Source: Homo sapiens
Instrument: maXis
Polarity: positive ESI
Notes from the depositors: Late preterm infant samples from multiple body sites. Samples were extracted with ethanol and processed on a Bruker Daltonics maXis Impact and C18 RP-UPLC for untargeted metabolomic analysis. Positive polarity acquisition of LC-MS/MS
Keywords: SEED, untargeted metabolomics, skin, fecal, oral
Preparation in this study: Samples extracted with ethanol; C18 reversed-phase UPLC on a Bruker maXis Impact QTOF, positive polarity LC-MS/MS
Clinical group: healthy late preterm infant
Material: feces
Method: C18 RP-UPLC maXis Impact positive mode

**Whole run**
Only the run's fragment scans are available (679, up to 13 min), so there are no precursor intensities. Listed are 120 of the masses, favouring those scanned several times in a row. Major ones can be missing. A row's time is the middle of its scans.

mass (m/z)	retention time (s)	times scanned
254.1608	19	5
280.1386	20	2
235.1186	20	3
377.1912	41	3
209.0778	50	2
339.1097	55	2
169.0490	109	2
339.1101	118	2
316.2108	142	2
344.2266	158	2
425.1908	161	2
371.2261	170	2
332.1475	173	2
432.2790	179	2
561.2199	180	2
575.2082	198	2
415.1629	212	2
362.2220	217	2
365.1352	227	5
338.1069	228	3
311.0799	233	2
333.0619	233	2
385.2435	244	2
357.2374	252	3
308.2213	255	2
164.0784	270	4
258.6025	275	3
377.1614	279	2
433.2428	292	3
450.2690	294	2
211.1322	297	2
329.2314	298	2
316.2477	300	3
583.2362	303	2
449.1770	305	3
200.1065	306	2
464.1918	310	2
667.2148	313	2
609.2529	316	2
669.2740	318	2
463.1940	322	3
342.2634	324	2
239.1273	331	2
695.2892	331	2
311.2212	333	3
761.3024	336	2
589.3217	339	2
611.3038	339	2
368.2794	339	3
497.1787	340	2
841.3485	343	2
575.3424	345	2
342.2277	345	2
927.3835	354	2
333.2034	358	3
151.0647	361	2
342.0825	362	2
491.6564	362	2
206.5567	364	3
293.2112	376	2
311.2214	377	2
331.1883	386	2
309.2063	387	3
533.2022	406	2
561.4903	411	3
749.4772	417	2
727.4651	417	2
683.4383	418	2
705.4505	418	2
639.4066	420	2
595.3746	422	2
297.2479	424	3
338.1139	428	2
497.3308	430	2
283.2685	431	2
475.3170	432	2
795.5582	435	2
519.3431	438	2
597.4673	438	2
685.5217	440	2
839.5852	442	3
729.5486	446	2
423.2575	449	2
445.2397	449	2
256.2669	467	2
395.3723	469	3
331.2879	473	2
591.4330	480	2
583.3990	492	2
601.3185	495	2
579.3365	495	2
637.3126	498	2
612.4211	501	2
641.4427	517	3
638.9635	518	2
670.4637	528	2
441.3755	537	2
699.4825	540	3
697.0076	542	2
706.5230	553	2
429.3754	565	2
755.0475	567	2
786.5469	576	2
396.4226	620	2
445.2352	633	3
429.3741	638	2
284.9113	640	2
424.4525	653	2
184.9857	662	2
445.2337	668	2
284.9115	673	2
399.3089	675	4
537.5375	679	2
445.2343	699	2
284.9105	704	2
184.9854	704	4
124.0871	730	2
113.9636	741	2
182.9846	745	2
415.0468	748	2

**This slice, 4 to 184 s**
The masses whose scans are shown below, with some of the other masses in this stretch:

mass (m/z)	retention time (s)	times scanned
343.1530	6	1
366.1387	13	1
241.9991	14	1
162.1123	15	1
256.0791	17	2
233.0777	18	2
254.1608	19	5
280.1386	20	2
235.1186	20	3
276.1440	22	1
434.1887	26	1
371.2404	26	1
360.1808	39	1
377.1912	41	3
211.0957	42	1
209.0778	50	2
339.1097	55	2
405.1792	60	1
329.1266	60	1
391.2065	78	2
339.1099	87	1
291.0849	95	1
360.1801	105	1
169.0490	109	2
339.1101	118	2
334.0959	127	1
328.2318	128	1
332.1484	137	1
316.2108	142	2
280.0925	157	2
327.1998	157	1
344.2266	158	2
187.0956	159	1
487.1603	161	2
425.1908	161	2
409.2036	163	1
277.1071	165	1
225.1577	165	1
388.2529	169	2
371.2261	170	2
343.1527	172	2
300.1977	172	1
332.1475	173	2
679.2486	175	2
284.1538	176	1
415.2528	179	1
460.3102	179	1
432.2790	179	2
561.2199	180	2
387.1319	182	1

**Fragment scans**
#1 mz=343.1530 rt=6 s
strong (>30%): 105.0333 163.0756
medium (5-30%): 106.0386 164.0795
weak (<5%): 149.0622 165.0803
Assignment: [M+H]+ of C20H22O5; best candidate, uncertain: Di(propylene glycol) dibenzoate, CC(COCC(C)OC(=O)c1ccccc1)OC(=O)c1ccccc1. Confidence 0.61. Class: Benzene and substituted derivatives.
Structure candidates for C20H22O5 [M+H]+, most likely first: Di(propylene glycol) dibenzoate, CC(COCC(C)OC(=O)c1ccccc1)OC(=O)c1ccccc1, p=0.61; 2-(2-benzoyloxypropoxy)propyl benzoate, CC(COC(=O)c1ccccc1)OCC(C)OC(=O)c1ccccc1, p=0.11; 3-(3-benzoyloxypropoxy)propyl benzoate, O=C(OCCCOCCCOC(=O)c1ccccc1)c1ccccc1, p=0.10; 2-(1-benzoyloxypropan-2-yloxy)propyl benzoate, CC(COC(=O)c1ccccc1)OC(C)COC(=O)c1ccccc1, p=0.09; not listed, p=0.09
Peaks: 105.0333 C7H5O+; 163.0756 C10H11O2+

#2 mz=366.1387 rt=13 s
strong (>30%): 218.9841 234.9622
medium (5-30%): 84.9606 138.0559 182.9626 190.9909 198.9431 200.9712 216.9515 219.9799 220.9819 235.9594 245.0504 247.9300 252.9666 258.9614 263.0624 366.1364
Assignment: Composition C14H24NO10+; not identified further. This scan alone may not settle the call. Some main peaks are unassigned, so the spectrum may be mixed.

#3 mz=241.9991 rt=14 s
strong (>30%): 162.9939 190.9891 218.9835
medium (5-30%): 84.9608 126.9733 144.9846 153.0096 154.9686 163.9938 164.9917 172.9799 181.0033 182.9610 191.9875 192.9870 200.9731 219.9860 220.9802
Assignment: Reads as inorganic or metal-containing ion. Confidence 0.80.

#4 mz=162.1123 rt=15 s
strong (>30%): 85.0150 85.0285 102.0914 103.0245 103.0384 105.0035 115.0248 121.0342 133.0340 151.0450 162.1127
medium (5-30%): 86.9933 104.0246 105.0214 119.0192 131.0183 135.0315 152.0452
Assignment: Composition C7H16NO3+; not identified further. Some main peaks are unassigned, so the spectrum may be mixed.

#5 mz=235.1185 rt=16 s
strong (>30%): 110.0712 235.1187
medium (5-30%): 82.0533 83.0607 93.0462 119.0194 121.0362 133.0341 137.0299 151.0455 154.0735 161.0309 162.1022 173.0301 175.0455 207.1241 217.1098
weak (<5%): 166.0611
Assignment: [M+H]+ of C11H14N4O2, probably Cyclo(his-pro), O=C1C(Cc2cnc[nH]2)N=C(O)C2CCCN12. Confidence 0.76. Class: Carboxylic acids and derivatives. This scan alone may not settle the call.
Structure candidates for C11H14N4O2 [M+H]+, most likely first: Cyclo(his-pro), O=C1C(Cc2cnc[nH]2)N=C(O)C2CCCN12, p=0.76; not listed, p=0.24
Peaks: 83.0607 C4H7N2+ (*Cc1cnc[nH]1); 110.0712 C5H8N3+ histidine immonium; 162.1022 C9H12N3+; 166.0611 C7H8N3O2+; 207.1241 C10H15N4O+; 235.1187 precursor

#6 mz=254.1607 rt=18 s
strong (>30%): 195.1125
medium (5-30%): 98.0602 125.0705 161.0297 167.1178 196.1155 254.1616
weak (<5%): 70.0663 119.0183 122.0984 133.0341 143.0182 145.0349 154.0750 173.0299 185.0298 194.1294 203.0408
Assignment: [M+H]+ of C11H19N5O2; a weak lead is Verpacamide A, NC(N)=NCCCC1NC(=O)C2CCCN2C1=O or something close to it. This scan alone may not settle the call. Confidence 0.54.
Peaks: 98.0602 C5H8NO+; 125.0705 C6H9N2O+; 167.1178 C9H15N2O+; 194.1294 C10H16N3O+; 195.1125 C10H15N2O2+; 254.1616 precursor

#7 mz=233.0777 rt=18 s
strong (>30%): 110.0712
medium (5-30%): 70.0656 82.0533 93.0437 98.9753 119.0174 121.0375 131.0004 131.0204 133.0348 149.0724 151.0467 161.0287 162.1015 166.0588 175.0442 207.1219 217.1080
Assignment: Composition C11H14NaO4+; not identified further. This ion alone may not settle the call.

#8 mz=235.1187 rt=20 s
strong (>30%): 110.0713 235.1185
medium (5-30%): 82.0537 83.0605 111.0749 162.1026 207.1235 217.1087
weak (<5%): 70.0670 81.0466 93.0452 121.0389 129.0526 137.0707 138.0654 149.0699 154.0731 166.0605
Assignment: [M+H]+ of Cyclo(his-pro) (C11H14N4O2); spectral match. C12CCCN1C(=O)C(Cc1cnc[nH]1)NC2=O. Class: Carboxylic acids and derivatives.
Peaks: 83.0605 C4H7N2+; 93.0452 C5H5N2+; 110.0713 C5H8N3+; 121.0389 C6H5N2O+; 137.0707 C7H9N2O+; 138.0654 C6H8N3O+; 149.0699 C8H9N2O+; 162.1026 C9H12N3+; 166.0605 C7H8N3O2+; 207.1235 C10H15N4O+; 217.1087 C11H13N4O+; 235.1185 precursor

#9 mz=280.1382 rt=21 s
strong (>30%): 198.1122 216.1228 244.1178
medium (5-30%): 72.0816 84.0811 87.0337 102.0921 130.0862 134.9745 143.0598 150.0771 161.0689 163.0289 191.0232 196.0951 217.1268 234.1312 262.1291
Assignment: Likely formula C11H21NO7 ([M+H]+, ion C11H22NO7+). Confidence 0.95. Class: Carboxylic acids and derivatives.
Structure candidates for C11H21NO7 [M+H]+, most likely first: CC(C)C(NCC(=O)C(O)C(O)C(O)CO)C(=O)O, p=0.22; N-(1-Deoxy-1-fructosyl)valine, CC(C)C(NCC1(O)OC(CO)C(O)C1O)C(=O)O, p=0.20; N-(1-deoxy-fructopyranos-1-yl)-valine betaine, CC(C)C(NCC1(O)OCC(O)C(O)C1O)C(=O)O, p=0.19; CC(C)C(NC(C=O)C(O)C(O)C(O)CO)C(=O)O, p=0.08; not listed, p=0.31
Peaks: 72.0816 C4H10N+; 84.0811 C5H10N+; 102.0921 C5H12NO+; 130.0862 C6H12NO2+; 198.1122 C10H16NO3+; 216.1228 C10H18NO4+; 244.1178 C11H18NO5+; 262.1291 C11H20NO6+

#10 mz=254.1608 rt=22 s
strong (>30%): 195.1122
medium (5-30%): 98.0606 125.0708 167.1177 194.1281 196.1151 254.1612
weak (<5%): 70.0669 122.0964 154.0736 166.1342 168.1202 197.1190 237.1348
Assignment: Composition C11H20N5O2+; not identified further. Confidence 1.00. Class: Carboxylic acids and derivatives.
Peaks: 98.0606 C5H8NO+; 125.0708 C6H9N2O+; 167.1177 C9H15N2O+; 194.1281 C10H16N3O+; 195.1122 C10H15N2O2+; 254.1612 precursor

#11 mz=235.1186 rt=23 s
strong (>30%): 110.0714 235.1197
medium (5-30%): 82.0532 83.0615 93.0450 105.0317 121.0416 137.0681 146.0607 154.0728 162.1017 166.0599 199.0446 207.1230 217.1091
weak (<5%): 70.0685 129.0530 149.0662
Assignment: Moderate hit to Cyclo(his-pro), O=C1NC(Cc2cnc[nH]2)C(=O)N2CCCC12; C11H14N4O2 as [M+H]+. The formula is firmer than the structure. Class: Organic acids and derivatives > Carboxylic acids and derivatives.
Peaks: 93.0450 C5H5N2+; 110.0714 C5H8N3+; 162.1017 C9H12N3+; 166.0599 C7H8N3O2+; 207.1230 C10H15N4O+; 217.1091 C11H13N4O+; 235.1197 precursor

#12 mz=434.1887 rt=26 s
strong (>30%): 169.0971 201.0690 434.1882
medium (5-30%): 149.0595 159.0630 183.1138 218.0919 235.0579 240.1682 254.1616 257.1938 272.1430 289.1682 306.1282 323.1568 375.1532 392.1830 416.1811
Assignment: Likely formula C17H31N5O4S2 ([M+H]+, ion C17H32N5O4S2+). This scan alone may not settle the call. Confidence 0.80.
Peaks: 149.0595 C9H9O2+; 169.0971 C8H13N2O2+; 218.0919 C11H12N3O2+; 254.1616 C11H20N5O2+; 272.1430 C12H22N3O2S+; 289.1682 C12H25N4O2S+; 323.1568 C12H27N4O2S2+; 434.1882 precursor

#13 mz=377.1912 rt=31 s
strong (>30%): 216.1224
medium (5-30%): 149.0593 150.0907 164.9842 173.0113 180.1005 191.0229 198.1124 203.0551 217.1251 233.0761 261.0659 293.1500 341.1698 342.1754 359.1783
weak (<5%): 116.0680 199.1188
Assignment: Likely formula C16H28N2O8 ([M+H]+, ion C16H29N2O8+). Confidence 0.95. Class: Carboxylic acids and derivatives.
Structure candidates for C16H28N2O8 [M+H]+, most likely first: CC(C)C(NCC(=O)C(O)C(O)C(O)CO)C(=O)N1CCCC1C(=O)O (in silico), p=0.14; not listed, p=0.86
Peaks: 149.0593 C9H9O2+; 150.0907 C9H12NO+; 180.1005 C10H14NO2+; 198.1124 C10H16NO3+; 203.0551 C8H11O6+; 216.1224 C10H18NO4+; 233.0761 C8H13N2O6+; 293.1500 C15H21N2O4+; 341.1698 C16H25N2O6+

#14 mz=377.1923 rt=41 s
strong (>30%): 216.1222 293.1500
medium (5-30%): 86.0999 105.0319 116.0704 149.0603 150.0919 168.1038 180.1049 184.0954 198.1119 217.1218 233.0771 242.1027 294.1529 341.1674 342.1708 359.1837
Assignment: Likely formula C16H28N2O8 ([M+H]+, ion C16H29N2O8+). Confidence 0.97. Class: Carboxylic acids and derivatives.
Structure candidates for C16H28N2O8 [M+H]+, most likely first: CC(C)C(NCC(=O)C(O)C(O)C(O)CO)C(=O)N1CCCC1C(=O)O (in silico), p=0.14; not listed, p=0.86
Peaks: 116.0704 C5H10NO2+; 149.0603 C9H9O2+; 150.0919 C9H12NO+; 184.0954 C9H14NO3+; 198.1119 C10H16NO3+; 216.1222 C10H18NO4+; 217.1218 C14H17O2+; 233.0771 C8H13N2O6+; 242.1027 C11H16NO5+; 293.1500 C15H21N2O4+

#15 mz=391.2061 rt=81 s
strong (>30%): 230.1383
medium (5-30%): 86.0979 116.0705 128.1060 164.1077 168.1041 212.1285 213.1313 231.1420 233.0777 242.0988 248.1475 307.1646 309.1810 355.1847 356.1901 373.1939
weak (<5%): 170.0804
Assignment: Likely formula C17H30N2O8 ([M+H]+, ion C17H31N2O8+). Confidence 0.92. Class: Carboxylic acids and derivatives.
Structure candidates for C17H30N2O8 [M+H]+, most likely first: CC(C)CC(NCC(=O)C(O)C(O)C(O)CO)C(=O)N1CCCC1C(=O)O (in silico), p=0.17; CCC(C)C(NCC(=O)C(O)C(O)C(O)CO)C(=O)N1CCCC1C(=O)O (in silico), p=0.03; not listed, p=0.80
Peaks: 116.0705 C5H10NO2+; 128.1060 C7H14NO+; 164.1077 C10H14NO+; 170.0804 C8H12NO3+; 212.1285 C11H18NO3+; 230.1383 C11H20NO4+; 233.0777 C8H13N2O6+; 248.1475 C11H22NO5+; 307.1646 C16H23N2O4+; 309.1810 C16H25N2O4+; 355.1847 C17H27N2O6+; 373.1939 C17H29N2O7+

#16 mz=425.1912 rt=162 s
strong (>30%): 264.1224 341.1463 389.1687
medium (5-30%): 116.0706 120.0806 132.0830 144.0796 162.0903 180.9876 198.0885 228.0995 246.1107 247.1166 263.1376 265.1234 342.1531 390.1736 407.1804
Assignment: Likely formula C20H28N2O8 ([M+H]+, ion C20H29N2O8+). Confidence 0.98. Class: Carboxylic acids and derivatives.
Structure candidates for C20H28N2O8 [M+H]+, most likely first: O=C(CNC(Cc1ccccc1)C(=O)N1CCCC1C(=O)O)C(O)C(O)C(O)CO (in silico), p=0.19; O=C(O)C1CCCN1C(=O)C(Cc1ccccc1)NCC1(O)OC(CO)C(O)C1O (in silico), p=0.04; not listed, p=0.77
Peaks: 116.0706 C5H10NO2+; 120.0806 C8H10N+; 144.0796 C10H10N+; 162.0903 C10H12NO+; 198.0885 C10H14O4+•; 246.1107 C14H16NO3+; 263.1376 C14H19N2O3+; 264.1224 C14H18NO4+; 341.1463 C16H23NO7+•; 342.1531 C16H24NO7+; 389.1687 C20H25N2O6+; 407.1804 C20H27N2O7+

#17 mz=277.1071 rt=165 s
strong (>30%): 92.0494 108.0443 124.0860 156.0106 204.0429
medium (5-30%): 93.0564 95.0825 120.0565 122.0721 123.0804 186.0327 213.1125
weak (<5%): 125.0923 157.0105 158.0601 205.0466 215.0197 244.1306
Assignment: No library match. Ranked ion formulas (unconfirmed): C16H13N4O+, score 0.53. If right, neutral C16H12N4O, [M+H]+. If C16H13N4O+: assigned product ions: 158.0601 C10H8NO+, 108.0443 C6H6NO+, 92.0494 C6H6N+.

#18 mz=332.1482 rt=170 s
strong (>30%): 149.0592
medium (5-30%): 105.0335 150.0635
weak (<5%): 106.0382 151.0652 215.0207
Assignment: Diethylene glycol dibenzoate, O=C(OCCOCCOC(=O)c1ccccc1)c1ccccc1; C18H18O5, [M+NH4]+. No standard was run. Confidence 0.97. Class: Benzene and substituted derivatives.
Structure candidates for C18H18O5 [M+NH4]+, most likely first: Diethylene glycol dibenzoate, O=C(OCCOCCOC(=O)c1ccccc1)c1ccccc1, p=0.97; not listed, p=0.03
Peaks: 105.0335 C7H5O+ benzoyl; 149.0592 C9H9O2+ (*CCOC(=O)c1ccccc1)

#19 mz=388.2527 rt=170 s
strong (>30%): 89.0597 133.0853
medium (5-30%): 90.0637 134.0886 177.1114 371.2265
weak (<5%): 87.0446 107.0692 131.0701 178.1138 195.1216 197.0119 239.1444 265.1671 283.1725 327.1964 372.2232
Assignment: [M+NH4]+ of C16H34O9, probably Octaethylene glycol, OCCOCCOCCOCCOCCOCCOCCOCCO. Confidence 0.89. Class: Organooxygen compounds.
Structure candidates for C16H34O9 [M+NH4]+, most likely first: Octaethylene glycol, OCCOCCOCCOCCOCCOCCOCCOCCO, p=0.89; not listed, p=0.11
Peaks: 89.0597 C4H9O2+ (*CCOCCO); 133.0853 C6H13O3+ (*CCOCCOCCO); 177.1114 C8H17O4+ (*CCOCCOCCOCCO); 371.2265 C16H35O9+

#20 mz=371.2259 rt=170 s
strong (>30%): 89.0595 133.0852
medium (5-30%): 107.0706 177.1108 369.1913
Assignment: Elutes with scan 19, and the two masses fit one molecule, C16H34O9, as [M+NH4]+ there and [M+H]+ here. Octaethylene glycol, OCCOCCOCCOCCOCCOCCOCCOCCO; C16H34O9, [M+H]+. No standard was run. Confidence 0.92. Class: Organooxygen compounds.
Structure candidates for C16H34O9 [M+H]+, most likely first: Octaethylene glycol, OCCOCCOCCOCCOCCOCCOCCOCCO, p=0.92; not listed, p=0.08
Peaks: 89.0595 C4H9O2+ (*CCOCCO); 107.0706 C4H11O3+ (*OCCOCCO); 133.0852 C6H13O3+ (*CCOCCOCCO); 177.1108 C8H17O4+ (*CCOCCOCCOCCO)

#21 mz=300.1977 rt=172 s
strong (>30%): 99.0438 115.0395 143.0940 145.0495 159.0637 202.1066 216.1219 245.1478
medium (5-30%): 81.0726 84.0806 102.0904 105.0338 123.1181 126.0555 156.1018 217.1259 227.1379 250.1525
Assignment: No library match. No formula scored well. Low-mass fragments fit 156.1018 C8H14NO2+, 126.0555 C6H8NO2+, 84.0806 C5H10N+. Commonly read as 84.0806 (lysine or pipecolate immonium), though other structures fit.

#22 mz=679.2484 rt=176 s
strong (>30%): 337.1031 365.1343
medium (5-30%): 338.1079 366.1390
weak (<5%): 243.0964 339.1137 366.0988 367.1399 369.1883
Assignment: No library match. Ranked ion formulas (unconfirmed): C35H39N2O12+, score 0.08.

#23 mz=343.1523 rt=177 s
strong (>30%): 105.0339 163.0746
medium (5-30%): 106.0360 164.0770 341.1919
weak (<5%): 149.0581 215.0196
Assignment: [M+H]+ of C20H22O5; best candidate, uncertain: Di(propylene glycol) dibenzoate, CC(COCC(C)OC(=O)c1ccccc1)OC(=O)c1ccccc1. Confidence 0.60. Class: Benzene and substituted derivatives.
Structure candidates for C20H22O5 [M+H]+, most likely first: Di(propylene glycol) dibenzoate, CC(COCC(C)OC(=O)c1ccccc1)OC(=O)c1ccccc1, p=0.60; 2-(2-benzoyloxypropoxy)propyl benzoate, CC(COC(=O)c1ccccc1)OCC(C)OC(=O)c1ccccc1, p=0.11; 3-(3-benzoyloxypropoxy)propyl benzoate, O=C(OCCCOCCCOC(=O)c1ccccc1)c1ccccc1, p=0.10; 2-(1-benzoyloxypropan-2-yloxy)propyl benzoate, CC(COC(=O)c1ccccc1)OC(C)COC(=O)c1ccccc1, p=0.09; not listed, p=0.10
Peaks: 105.0339 C7H5O+; 163.0746 C10H11O2+

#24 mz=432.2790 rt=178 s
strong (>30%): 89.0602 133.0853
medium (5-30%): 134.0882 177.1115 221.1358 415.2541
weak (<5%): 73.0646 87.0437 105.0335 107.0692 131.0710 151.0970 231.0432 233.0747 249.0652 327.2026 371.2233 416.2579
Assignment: [M+NH4]+ of C18H38O10, probably Nonaethylene glycol, OCCOCCOCCOCCOCCOCCOCCOCCOCCO. Confidence 0.87. Class: Organooxygen compounds.
Structure candidates for C18H38O10 [M+NH4]+, most likely first: Nonaethylene glycol, OCCOCCOCCOCCOCCOCCOCCOCCOCCO, p=0.87; not listed, p=0.13
Peaks: 89.0602 C4H9O2+ (*CCOCCO); 131.0710 C6H11O3+; 133.0853 C6H13O3+ (*CCOCCOCCO); 177.1115 C8H17O4+ (*CCOCCOCCOCCO); 415.2541 C18H39O10+

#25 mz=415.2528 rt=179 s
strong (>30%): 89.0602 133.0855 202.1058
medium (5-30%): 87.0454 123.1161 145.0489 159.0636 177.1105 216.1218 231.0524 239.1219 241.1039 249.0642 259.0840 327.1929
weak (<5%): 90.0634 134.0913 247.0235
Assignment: Appears at about the same time as scan 24, and together they fit one molecule, C18H38O10, as [M+NH4]+ there and [M+H]+ here. [M+H]+ of C18H38O10, probably Nonaethylene glycol, OCCOCCOCCOCCOCCOCCOCCOCCOCCO. This scan alone may not settle the call. Confidence 0.76.
Structure candidates for C18H38O10 [M+H]+, most likely first: Nonaethylene glycol, OCCOCCOCCOCCOCCOCCOCCOCCOCCO, p=0.76; not listed, p=0.24
Peaks: 89.0602 C4H9O2+ (*CCOCCO); 123.1161 C9H15+; 133.0855 C6H13O3+ (*CCOCCOCCO); 145.0489 C6H9O4+

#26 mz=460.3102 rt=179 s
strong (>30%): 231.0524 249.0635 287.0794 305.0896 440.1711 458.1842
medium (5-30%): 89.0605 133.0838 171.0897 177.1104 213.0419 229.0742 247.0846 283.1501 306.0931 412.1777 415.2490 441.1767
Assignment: Best ion formula, uncertain: C20H46NO10+. This scan alone may not settle the call. Some main peaks are unassigned, so the spectrum may be mixed.

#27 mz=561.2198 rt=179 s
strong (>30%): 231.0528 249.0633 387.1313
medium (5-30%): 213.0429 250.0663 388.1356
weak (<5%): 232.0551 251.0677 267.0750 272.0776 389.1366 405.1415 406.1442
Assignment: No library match. Ranked ion formulas (unconfirmed): C29H34N2NaO8+, score 0.15.

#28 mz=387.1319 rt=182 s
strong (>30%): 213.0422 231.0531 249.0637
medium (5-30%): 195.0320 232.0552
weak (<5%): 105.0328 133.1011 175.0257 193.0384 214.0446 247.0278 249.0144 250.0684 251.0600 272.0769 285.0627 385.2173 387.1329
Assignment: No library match. Ranked ion formulas (unconfirmed): C15H23N4O6S+, score 0.09.

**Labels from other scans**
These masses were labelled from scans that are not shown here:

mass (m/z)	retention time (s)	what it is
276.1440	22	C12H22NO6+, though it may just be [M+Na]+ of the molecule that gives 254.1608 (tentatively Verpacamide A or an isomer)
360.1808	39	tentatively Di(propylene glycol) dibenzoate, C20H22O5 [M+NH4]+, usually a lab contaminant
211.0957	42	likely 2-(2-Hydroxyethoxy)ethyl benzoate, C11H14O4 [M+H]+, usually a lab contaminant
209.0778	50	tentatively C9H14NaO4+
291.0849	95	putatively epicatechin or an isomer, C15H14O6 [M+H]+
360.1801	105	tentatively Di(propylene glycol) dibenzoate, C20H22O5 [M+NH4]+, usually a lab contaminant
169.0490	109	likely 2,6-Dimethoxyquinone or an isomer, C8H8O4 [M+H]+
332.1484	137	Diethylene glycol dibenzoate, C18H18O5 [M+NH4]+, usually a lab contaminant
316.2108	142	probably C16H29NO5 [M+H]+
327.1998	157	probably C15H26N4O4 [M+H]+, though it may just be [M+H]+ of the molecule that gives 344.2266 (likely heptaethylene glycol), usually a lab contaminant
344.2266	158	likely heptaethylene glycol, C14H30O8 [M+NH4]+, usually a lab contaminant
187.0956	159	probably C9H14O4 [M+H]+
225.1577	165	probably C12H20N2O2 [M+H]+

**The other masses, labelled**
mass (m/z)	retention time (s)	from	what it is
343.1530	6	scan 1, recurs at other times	tentatively Di(propylene glycol) dibenzoate, C20H22O5 [M+H]+, usually a lab contaminant (perhaps background, or a peak's tail)
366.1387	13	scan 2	probably C14H24NO10+ (the spectrum may be mixed)
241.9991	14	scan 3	probably an inorganic or metal-containing ion
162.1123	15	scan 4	probably C7H16NO3+ (the spectrum may be mixed)
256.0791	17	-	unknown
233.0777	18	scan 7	probably C11H14NaO4+
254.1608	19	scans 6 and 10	tentatively Verpacamide A or an isomer, C11H19N5O2 [M+H]+
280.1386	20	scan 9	probably C11H21NO7 [M+H]+
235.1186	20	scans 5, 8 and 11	likely Cyclo(his-pro), C11H14N4O2 [M+H]+
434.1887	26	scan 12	probably C17H31N5O4S2 [M+H]+
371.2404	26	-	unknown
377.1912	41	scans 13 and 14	probably C16H28N2O8 [M+H]+
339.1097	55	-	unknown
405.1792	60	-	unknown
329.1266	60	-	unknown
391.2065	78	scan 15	probably C17H30N2O8 [M+H]+
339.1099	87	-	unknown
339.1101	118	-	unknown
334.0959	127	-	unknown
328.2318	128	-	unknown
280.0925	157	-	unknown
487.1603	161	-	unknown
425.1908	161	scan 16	probably C20H28N2O8 [M+H]+
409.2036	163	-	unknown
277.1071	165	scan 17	unknown
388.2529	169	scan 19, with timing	probably [M+NH4]+ of the molecule that gives 371.2261 (Octaethylene glycol), usually a lab contaminant
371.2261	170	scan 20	Octaethylene glycol, C16H34O9 [M+H]+, usually a lab contaminant
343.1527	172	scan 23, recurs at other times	tentatively Di(propylene glycol) dibenzoate, C20H22O5 [M+H]+, usually a lab contaminant (perhaps background, or a peak's tail)
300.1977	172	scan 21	unknown
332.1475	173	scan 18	Diethylene glycol dibenzoate, C18H18O5 [M+NH4]+, usually a lab contaminant
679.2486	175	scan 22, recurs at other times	unknown (perhaps background, or a peak's tail)
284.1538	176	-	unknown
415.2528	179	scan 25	likely Nonaethylene glycol, C18H38O10 [M+H]+, usually a lab contaminant
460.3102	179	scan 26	tentatively C20H46NO10+ (the spectrum may be mixed)
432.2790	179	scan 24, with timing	probably [M+NH4]+ of the molecule that gives 415.2528 (likely Nonaethylene glycol), usually a lab contaminant
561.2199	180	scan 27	unknown
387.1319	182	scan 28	unknown

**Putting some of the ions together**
- At 170 s, 2 masses probably come from one molecule, Octaethylene glycol (C16H34O9), usually a lab contaminant: 371.2261 [M+H]+ and 388.2529 [M+NH4]+.
- At 179 s, 2 masses probably come from one molecule, likely Nonaethylene glycol (C18H38O10), usually a lab contaminant: 415.2528 [M+H]+ and 432.2790 [M+NH4]+.